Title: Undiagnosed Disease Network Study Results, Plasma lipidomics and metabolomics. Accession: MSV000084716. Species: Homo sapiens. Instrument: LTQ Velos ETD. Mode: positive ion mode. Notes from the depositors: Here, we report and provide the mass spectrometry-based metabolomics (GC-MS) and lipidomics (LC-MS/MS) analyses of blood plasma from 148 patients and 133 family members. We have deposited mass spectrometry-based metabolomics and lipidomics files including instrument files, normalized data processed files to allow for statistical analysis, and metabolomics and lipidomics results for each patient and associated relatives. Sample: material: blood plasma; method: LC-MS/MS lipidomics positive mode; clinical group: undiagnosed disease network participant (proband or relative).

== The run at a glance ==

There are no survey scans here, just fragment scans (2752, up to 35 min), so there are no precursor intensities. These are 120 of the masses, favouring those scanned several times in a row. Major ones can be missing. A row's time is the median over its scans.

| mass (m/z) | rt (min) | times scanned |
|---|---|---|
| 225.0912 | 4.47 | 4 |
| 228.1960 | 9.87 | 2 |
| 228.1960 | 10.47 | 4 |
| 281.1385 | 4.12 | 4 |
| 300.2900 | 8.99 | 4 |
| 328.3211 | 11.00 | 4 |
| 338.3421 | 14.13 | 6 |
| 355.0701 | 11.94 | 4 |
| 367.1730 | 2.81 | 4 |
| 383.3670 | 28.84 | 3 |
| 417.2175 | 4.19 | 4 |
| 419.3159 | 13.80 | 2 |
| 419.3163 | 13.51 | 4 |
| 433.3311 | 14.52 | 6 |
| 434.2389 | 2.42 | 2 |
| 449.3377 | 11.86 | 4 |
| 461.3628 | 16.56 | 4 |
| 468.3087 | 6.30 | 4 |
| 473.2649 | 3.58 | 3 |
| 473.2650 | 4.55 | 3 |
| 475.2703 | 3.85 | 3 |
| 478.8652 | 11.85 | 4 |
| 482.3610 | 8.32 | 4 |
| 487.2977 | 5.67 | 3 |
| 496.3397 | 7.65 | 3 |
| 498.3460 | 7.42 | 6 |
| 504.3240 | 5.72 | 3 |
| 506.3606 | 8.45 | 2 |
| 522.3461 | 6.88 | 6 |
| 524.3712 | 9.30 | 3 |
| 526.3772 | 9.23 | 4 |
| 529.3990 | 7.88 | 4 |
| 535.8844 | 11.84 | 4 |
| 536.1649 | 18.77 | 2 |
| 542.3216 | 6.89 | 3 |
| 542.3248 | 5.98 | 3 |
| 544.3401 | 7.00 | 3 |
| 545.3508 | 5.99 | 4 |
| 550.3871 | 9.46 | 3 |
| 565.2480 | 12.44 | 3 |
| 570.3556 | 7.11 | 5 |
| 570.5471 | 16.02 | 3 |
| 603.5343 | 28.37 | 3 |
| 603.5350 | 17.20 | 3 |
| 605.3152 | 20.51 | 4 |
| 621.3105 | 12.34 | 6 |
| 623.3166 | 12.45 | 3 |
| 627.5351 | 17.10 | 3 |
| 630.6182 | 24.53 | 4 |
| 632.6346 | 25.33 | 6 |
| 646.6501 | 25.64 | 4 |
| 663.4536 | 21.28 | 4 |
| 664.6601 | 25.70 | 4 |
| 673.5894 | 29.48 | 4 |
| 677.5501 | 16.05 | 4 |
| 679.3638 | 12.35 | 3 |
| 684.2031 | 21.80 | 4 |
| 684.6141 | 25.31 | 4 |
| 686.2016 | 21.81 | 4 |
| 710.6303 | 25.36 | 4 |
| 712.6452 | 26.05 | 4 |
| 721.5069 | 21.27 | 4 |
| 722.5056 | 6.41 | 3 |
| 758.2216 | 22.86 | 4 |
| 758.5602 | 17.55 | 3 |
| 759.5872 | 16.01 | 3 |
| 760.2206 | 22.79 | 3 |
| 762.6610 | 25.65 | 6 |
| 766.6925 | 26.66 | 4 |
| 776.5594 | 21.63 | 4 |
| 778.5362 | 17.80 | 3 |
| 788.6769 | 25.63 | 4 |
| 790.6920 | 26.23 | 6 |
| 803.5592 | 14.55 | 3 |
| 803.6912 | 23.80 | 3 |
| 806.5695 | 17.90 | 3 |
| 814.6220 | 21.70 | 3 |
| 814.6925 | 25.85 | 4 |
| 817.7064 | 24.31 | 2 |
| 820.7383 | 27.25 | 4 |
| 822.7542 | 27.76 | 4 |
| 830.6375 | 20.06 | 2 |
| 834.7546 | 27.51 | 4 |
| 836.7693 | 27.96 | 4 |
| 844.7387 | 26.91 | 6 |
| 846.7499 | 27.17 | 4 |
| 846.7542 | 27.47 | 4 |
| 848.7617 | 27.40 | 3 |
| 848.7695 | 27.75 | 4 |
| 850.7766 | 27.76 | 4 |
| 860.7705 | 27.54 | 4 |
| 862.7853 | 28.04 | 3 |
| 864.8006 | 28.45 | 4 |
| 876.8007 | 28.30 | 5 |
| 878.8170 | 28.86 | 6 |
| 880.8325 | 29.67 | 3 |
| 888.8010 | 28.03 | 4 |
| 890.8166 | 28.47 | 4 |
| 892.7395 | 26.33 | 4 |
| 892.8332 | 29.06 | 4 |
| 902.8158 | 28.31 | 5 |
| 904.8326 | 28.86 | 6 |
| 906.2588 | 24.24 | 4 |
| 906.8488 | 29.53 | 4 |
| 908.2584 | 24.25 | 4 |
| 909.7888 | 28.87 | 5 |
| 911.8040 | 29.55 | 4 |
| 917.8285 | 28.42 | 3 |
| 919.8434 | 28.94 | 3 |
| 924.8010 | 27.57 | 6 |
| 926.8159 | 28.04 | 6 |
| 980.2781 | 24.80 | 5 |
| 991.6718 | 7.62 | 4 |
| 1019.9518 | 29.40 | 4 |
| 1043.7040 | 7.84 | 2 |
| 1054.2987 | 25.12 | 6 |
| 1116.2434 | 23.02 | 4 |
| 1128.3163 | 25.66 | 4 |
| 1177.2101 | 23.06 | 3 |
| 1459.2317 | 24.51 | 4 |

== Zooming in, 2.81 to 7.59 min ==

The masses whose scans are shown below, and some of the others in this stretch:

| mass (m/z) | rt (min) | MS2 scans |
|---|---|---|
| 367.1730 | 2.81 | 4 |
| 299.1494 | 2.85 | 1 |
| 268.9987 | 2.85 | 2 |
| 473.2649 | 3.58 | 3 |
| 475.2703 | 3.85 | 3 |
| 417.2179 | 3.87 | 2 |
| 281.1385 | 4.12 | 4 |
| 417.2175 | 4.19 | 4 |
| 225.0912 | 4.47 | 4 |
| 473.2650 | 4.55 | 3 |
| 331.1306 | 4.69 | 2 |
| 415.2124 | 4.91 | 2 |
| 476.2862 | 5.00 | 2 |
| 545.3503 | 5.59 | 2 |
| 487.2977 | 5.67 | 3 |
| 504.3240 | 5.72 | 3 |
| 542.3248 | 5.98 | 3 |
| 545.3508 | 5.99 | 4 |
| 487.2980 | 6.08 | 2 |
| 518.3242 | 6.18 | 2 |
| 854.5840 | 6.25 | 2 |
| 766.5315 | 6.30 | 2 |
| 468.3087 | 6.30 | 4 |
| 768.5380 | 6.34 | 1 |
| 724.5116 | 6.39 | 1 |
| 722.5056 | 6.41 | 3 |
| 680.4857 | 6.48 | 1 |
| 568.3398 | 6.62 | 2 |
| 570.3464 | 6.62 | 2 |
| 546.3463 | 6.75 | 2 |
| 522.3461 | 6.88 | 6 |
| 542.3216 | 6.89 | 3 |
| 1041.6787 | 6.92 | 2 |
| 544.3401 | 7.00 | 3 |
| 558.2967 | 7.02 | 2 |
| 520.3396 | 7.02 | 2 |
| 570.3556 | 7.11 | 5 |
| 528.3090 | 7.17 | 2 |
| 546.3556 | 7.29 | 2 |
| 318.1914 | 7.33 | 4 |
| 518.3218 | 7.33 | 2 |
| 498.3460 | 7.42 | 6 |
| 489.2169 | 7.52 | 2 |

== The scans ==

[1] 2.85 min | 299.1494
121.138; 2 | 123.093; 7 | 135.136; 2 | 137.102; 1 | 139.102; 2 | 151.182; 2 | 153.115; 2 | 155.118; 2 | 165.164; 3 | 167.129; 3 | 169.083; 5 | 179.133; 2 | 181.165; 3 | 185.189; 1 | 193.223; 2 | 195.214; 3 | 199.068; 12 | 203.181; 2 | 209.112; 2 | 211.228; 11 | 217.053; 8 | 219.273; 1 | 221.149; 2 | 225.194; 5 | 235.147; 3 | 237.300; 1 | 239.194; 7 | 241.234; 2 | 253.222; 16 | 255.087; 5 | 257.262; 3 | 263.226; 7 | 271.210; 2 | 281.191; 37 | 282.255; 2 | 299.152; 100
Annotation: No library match. No confident formula. Small ions: 167.129 C8H15N4+, 165.164 C12H21+, 123.093 C7H11N2+.

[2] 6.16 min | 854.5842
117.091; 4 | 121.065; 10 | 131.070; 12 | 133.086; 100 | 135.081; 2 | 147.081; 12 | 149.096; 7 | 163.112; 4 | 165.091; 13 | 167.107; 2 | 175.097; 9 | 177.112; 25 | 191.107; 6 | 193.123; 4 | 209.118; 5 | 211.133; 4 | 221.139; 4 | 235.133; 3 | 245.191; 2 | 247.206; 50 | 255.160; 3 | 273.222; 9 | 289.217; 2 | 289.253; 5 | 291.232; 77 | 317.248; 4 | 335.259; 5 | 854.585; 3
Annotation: [M+NH4]+ of C43H80O15; a weak lead is CCCCCCCCCc1ccc(OCCOCCOCCOCCOCCOCCOCCOCCOCCOCCOCCOCCOCCOCCO)cc1 or something close to it. Class: Phenol ethers.
Possible structures for C43H80O15 [M+NH4]+ (probability):
CCCCCCCCCc1ccc(OCCOCCOCCOCCOCCOCCOCCOCCOCCOCCOCCOCCOCCOCCO)cc1, p=0.23
CCC(C)CCC(CC)c1ccc(OCCOCCOCCOCCOCCOCCOCCOCCOCCOCCOCCOCCOCCOCCO)cc1, p=0.04
CCCCCCC(C)(C)c1ccc(OCCOCCOCCOCCOCCOCCOCCOCCOCCOCCOCCOCCOCCOCCO)cc1, p=0.03
other, p=0.70
Annotated peaks:
121.065 = C8H9O+
131.070 = C6H11O3+
133.086 = C6H13O3+
147.081 = C10H11O+
149.096 = C10H13O+
165.091 = C10H13O2+
175.097 = C8H15O4+
177.112 = C8H17O4+
191.107 = C12H15O2+
193.123 = C12H17O2+
209.118 = C12H17O3+
211.133 = C12H19O3+
221.139 = C10H21O5+
247.206 = C17H27O+
273.222 = C19H29O+
289.253 = C20H33O+
291.232 = C19H31O2+
317.248 = C21H33O2+
335.259 = C21H35O3+
854.585 = C43H84NO15+ (precursor)

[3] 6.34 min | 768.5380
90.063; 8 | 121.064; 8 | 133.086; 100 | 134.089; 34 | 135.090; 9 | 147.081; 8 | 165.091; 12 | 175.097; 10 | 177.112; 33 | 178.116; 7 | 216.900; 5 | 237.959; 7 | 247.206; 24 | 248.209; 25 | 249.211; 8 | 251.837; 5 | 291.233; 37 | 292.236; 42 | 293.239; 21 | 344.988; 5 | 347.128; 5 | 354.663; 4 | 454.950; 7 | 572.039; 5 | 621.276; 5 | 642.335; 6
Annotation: [M+NH4]+ of C39H72O13; a weak lead is CCCCCCCCCc1ccc(OCCOCCOCCOCCOCCOCCOCCOCCOCCOCCOCCOCCO)cc1 or something close to it. The selected precursor is its M+2 isotope peak.

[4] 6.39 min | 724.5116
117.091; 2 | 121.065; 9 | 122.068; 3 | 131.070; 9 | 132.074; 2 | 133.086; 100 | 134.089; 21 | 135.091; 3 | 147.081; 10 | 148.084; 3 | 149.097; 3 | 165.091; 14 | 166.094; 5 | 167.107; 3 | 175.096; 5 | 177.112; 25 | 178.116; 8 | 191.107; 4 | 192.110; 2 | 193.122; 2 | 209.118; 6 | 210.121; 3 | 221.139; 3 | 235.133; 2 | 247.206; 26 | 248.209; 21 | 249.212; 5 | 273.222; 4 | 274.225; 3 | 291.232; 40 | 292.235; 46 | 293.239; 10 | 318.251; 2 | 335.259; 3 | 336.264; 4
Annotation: Ion formula probably C37H72NO12+. The selected precursor is its M+2 isotope peak.

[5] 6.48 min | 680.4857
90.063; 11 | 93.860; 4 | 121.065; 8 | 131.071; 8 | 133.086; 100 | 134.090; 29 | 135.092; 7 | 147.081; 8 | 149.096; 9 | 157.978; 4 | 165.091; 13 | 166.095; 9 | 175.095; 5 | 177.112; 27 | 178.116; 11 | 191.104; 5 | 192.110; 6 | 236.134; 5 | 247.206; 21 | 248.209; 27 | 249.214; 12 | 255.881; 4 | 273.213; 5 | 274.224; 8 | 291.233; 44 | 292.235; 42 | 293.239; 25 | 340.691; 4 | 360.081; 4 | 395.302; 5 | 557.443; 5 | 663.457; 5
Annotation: [M+NH4]+ of C35H64O11; a weak lead is CCCCCCCCCc1ccc(OCCOCCOCCOCCOCCOCCOCCOCCOCCOCCO)cc1 or something close to it. The selected precursor is its M+2 isotope peak.

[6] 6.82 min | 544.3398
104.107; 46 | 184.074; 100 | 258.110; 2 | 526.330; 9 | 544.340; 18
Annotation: Level 3: LPC 20:4 | C28H50NO7P | [M+H]+. The chain is known only by its carbons and double bonds.
Annotated peaks:
104.107 = C5H14NO+
184.074 = C5H15NO4P+
526.330 = C28H49NO6P+
544.340 = C28H51NO7P+ (precursor)

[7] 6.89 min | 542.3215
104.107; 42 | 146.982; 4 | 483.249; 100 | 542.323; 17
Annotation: Ion C26H50NNaO7P+, likely [M+Na]+ of C26H50NO7P; structure open. Class: Glycerophospholipids.
Annotated peaks:
104.107 = C5H14NO+
146.982 = C2H5NaO4P+
483.249 = C23H41NaO7P+
542.323 = C26H50NNaO7P+ (precursor)

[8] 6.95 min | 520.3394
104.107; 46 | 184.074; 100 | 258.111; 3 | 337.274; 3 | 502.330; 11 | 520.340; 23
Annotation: Fragments are those of a lysophosphatidylcholine. Mass fits LPC 18:2, C26H50NO7P, as [M+H]+. The chain is known only by its carbons and double bonds.
Annotated peaks:
104.107 = C5H14NO+
184.074 = C5H15NO4P+
502.330 = C26H49NO6P+
520.340 = C26H51NO7P+ (precursor)

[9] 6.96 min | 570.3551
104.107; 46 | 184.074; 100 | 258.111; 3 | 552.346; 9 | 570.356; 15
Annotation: LPC 22:5, C30H52NO7P, [M+H]+; lysophosphatidylcholine by its class-specific fragments. Double-bond position and branching are not determined.
Annotated peaks:
104.107 = C5H14NO+
184.074 = C5H15NO4P+
552.346 = C30H51NO6P+
570.356 = C30H53NO7P+ (precursor)

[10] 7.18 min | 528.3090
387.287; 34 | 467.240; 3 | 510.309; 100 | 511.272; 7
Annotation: Level 3: LPE 22:5 | C27H46NO7P | [M+H]+.

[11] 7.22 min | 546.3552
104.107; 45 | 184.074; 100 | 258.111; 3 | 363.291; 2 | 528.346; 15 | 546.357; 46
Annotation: Fragments are those of a lysophosphatidylcholine. Mass fits LPC 20:3, C28H52NO7P, as [M+H]+. The chain is known only by its carbons and double bonds.
Annotated peaks:
104.107 = C5H14NO+
184.074 = C5H15NO4P+
528.346 = C28H51NO6P+
546.357 = C28H53NO7P+ (precursor)

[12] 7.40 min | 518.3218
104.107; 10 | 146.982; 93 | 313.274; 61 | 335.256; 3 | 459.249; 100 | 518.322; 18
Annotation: Tentatively the lipid LPC 16:0 (C24H50NO7P, [M+Na]+).
Annotated peaks:
104.107 = C5H14NO+
146.982 = C2H5NaO4P+
313.274 = C19H37O3+
459.249 = C21H41NaO7P+
518.322 = C24H50NNaO7P+ (precursor)

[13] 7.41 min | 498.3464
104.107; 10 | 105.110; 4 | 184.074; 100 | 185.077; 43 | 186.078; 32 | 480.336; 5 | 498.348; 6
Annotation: Composition C24H51NO7P+; not identified further. Class: Glycerophospholipids. The selected precursor is its M+2 isotope peak.

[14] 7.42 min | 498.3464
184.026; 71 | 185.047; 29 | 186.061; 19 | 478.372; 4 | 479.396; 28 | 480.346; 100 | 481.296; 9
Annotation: Ion formula probably C24H51NO7P+. The selected precursor is its M+2 isotope peak.

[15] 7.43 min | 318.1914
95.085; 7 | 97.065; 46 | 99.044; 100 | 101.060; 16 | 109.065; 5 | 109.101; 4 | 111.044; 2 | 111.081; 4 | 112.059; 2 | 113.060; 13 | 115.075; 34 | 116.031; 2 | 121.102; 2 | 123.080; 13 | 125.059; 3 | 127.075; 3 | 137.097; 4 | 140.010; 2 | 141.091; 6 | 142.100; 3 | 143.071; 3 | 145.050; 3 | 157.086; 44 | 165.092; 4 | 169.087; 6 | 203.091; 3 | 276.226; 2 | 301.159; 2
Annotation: Ion C15H28NO6+, likely [M+NH4]+ of C15H24O6; structure open.
Possible structures for C15H24O6 [M+NH4]+ (probability):
CC=COC1C(C2COC(C)(C)O2)OC2OC(C)(C)OC21, p=0.11
other, p=0.89
Annotated peaks:
95.085 = C7H11+
97.065 = C6H9O+
99.044 = C5H7O2+
101.060 = C5H9O2+
109.065 = C7H9O+
111.081 = C7H11O+
113.060 = C6H9O2+
115.075 = C6H11O2+
123.080 = C8H11O+
137.097 = C9H13O+
141.091 = C8H13O2+
157.086 = C8H13O3+
165.092 = C10H13O2+
169.087 = C9H13O3+

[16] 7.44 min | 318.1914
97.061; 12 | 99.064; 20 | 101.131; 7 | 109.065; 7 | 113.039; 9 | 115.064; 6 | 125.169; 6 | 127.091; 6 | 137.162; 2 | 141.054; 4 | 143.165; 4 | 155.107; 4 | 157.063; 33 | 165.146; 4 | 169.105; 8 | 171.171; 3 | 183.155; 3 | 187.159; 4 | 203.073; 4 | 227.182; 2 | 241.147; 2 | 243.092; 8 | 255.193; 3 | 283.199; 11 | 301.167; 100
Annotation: Composition C15H28NO6+; not identified further. This scan alone may not settle the call.

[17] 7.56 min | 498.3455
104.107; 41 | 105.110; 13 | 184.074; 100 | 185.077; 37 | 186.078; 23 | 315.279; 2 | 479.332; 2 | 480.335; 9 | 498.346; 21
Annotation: Ion formula probably C24H51NO7P+. The selected precursor is its M+2 isotope peak.

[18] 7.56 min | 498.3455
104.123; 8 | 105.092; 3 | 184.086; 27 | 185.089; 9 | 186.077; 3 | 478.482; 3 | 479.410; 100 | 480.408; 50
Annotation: Ion formula probably C24H51NO7P+. The selected precursor is its M+2 isotope peak.

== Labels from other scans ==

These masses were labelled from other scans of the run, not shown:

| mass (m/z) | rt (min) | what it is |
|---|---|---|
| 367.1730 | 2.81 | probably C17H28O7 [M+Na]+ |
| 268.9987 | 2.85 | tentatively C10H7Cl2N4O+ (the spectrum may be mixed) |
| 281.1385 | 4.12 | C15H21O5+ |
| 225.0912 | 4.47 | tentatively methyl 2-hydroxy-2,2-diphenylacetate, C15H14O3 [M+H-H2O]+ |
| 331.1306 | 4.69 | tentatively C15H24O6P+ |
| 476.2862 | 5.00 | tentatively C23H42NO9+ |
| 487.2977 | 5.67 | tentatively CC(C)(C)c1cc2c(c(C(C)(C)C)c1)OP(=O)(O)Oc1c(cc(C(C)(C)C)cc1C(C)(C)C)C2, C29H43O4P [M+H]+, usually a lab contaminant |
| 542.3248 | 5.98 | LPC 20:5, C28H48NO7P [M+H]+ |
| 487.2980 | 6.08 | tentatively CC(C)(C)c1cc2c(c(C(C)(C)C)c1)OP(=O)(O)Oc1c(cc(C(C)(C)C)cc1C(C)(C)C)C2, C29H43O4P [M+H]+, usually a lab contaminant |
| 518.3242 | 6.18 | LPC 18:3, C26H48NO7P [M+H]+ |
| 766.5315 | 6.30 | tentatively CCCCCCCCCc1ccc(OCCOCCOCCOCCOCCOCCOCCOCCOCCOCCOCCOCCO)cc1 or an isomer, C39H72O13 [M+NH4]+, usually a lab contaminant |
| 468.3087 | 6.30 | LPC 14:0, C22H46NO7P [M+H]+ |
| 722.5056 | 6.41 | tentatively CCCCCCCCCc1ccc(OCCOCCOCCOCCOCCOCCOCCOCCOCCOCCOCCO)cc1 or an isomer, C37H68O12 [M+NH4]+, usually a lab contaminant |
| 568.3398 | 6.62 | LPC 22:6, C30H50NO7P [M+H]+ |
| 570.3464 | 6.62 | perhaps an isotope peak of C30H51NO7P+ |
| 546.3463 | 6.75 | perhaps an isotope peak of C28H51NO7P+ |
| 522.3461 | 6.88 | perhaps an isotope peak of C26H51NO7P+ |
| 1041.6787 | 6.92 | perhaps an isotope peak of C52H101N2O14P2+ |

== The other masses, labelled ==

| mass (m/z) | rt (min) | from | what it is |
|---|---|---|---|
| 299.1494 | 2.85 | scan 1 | not assigned |
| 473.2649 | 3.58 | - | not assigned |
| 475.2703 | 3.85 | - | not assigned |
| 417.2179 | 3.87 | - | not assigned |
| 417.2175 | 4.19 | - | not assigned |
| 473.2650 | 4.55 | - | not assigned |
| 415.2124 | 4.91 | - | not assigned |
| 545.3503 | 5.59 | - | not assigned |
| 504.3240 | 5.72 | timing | probably [M+NH4]+ of the molecule that gives 487.2977 (C29H43O4P), usually a lab contaminant |
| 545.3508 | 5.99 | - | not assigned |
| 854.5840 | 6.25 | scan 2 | tentatively CCCCCCCCCc1ccc(OCCOCCOCCOCCOCCOCCOCCOCCOCCOCCOCCOCCOCCOCCO)cc1 or an isomer, C43H80O15 [M+NH4]+, usually a lab contaminant |
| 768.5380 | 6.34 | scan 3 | perhaps an isotope peak of C39H76NO13+ |
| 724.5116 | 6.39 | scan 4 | perhaps an isotope peak of C37H72NO12+ |
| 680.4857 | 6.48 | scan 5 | perhaps an isotope peak of C35H68NO11+ |
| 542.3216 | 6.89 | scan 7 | probably C26H50NO7P [M+Na]+ |
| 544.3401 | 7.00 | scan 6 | LPC 20:4, C28H50NO7P [M+H]+ |
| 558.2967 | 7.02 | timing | probably [M+K]+ of the molecule that gives 520.3396 (LPC 18:2) |
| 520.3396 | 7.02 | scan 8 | LPC 18:2, C26H50NO7P [M+H]+ |
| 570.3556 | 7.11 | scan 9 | LPC 22:5, C30H52NO7P [M+H]+ |
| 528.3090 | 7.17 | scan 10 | LPE 22:5, C27H46NO7P [M+H]+ |
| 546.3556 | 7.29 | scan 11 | LPC 20:3, C28H52NO7P [M+H]+ |
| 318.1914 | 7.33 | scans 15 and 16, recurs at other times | probably C15H24O6 [M+NH4]+ (perhaps background, or a peak's tail) |
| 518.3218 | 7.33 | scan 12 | tentatively LPC 16:0, C24H50NO7P [M+Na]+ |
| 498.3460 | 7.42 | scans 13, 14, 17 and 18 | perhaps an isotope peak of C24H51NO7P+ |
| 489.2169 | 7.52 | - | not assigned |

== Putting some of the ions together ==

- At 5.67 min, 2 masses probably come from one molecule, tentatively CC(C)(C)c1cc2c(c(C(C)(C)C)c1)OP(=O)(O)Oc1c(cc(C(C)(C)C)cc1C(C)(C)C)C2 (C29H43O4P), usually a lab contaminant: 487.2977 [M+H]+ and 504.3240 [M+NH4]+.
- At 7.02 min, 2 masses probably come from one molecule, LPC 18:2 (C26H50NO7P): 520.3396 [M+H]+ and 558.2967 [M+K]+.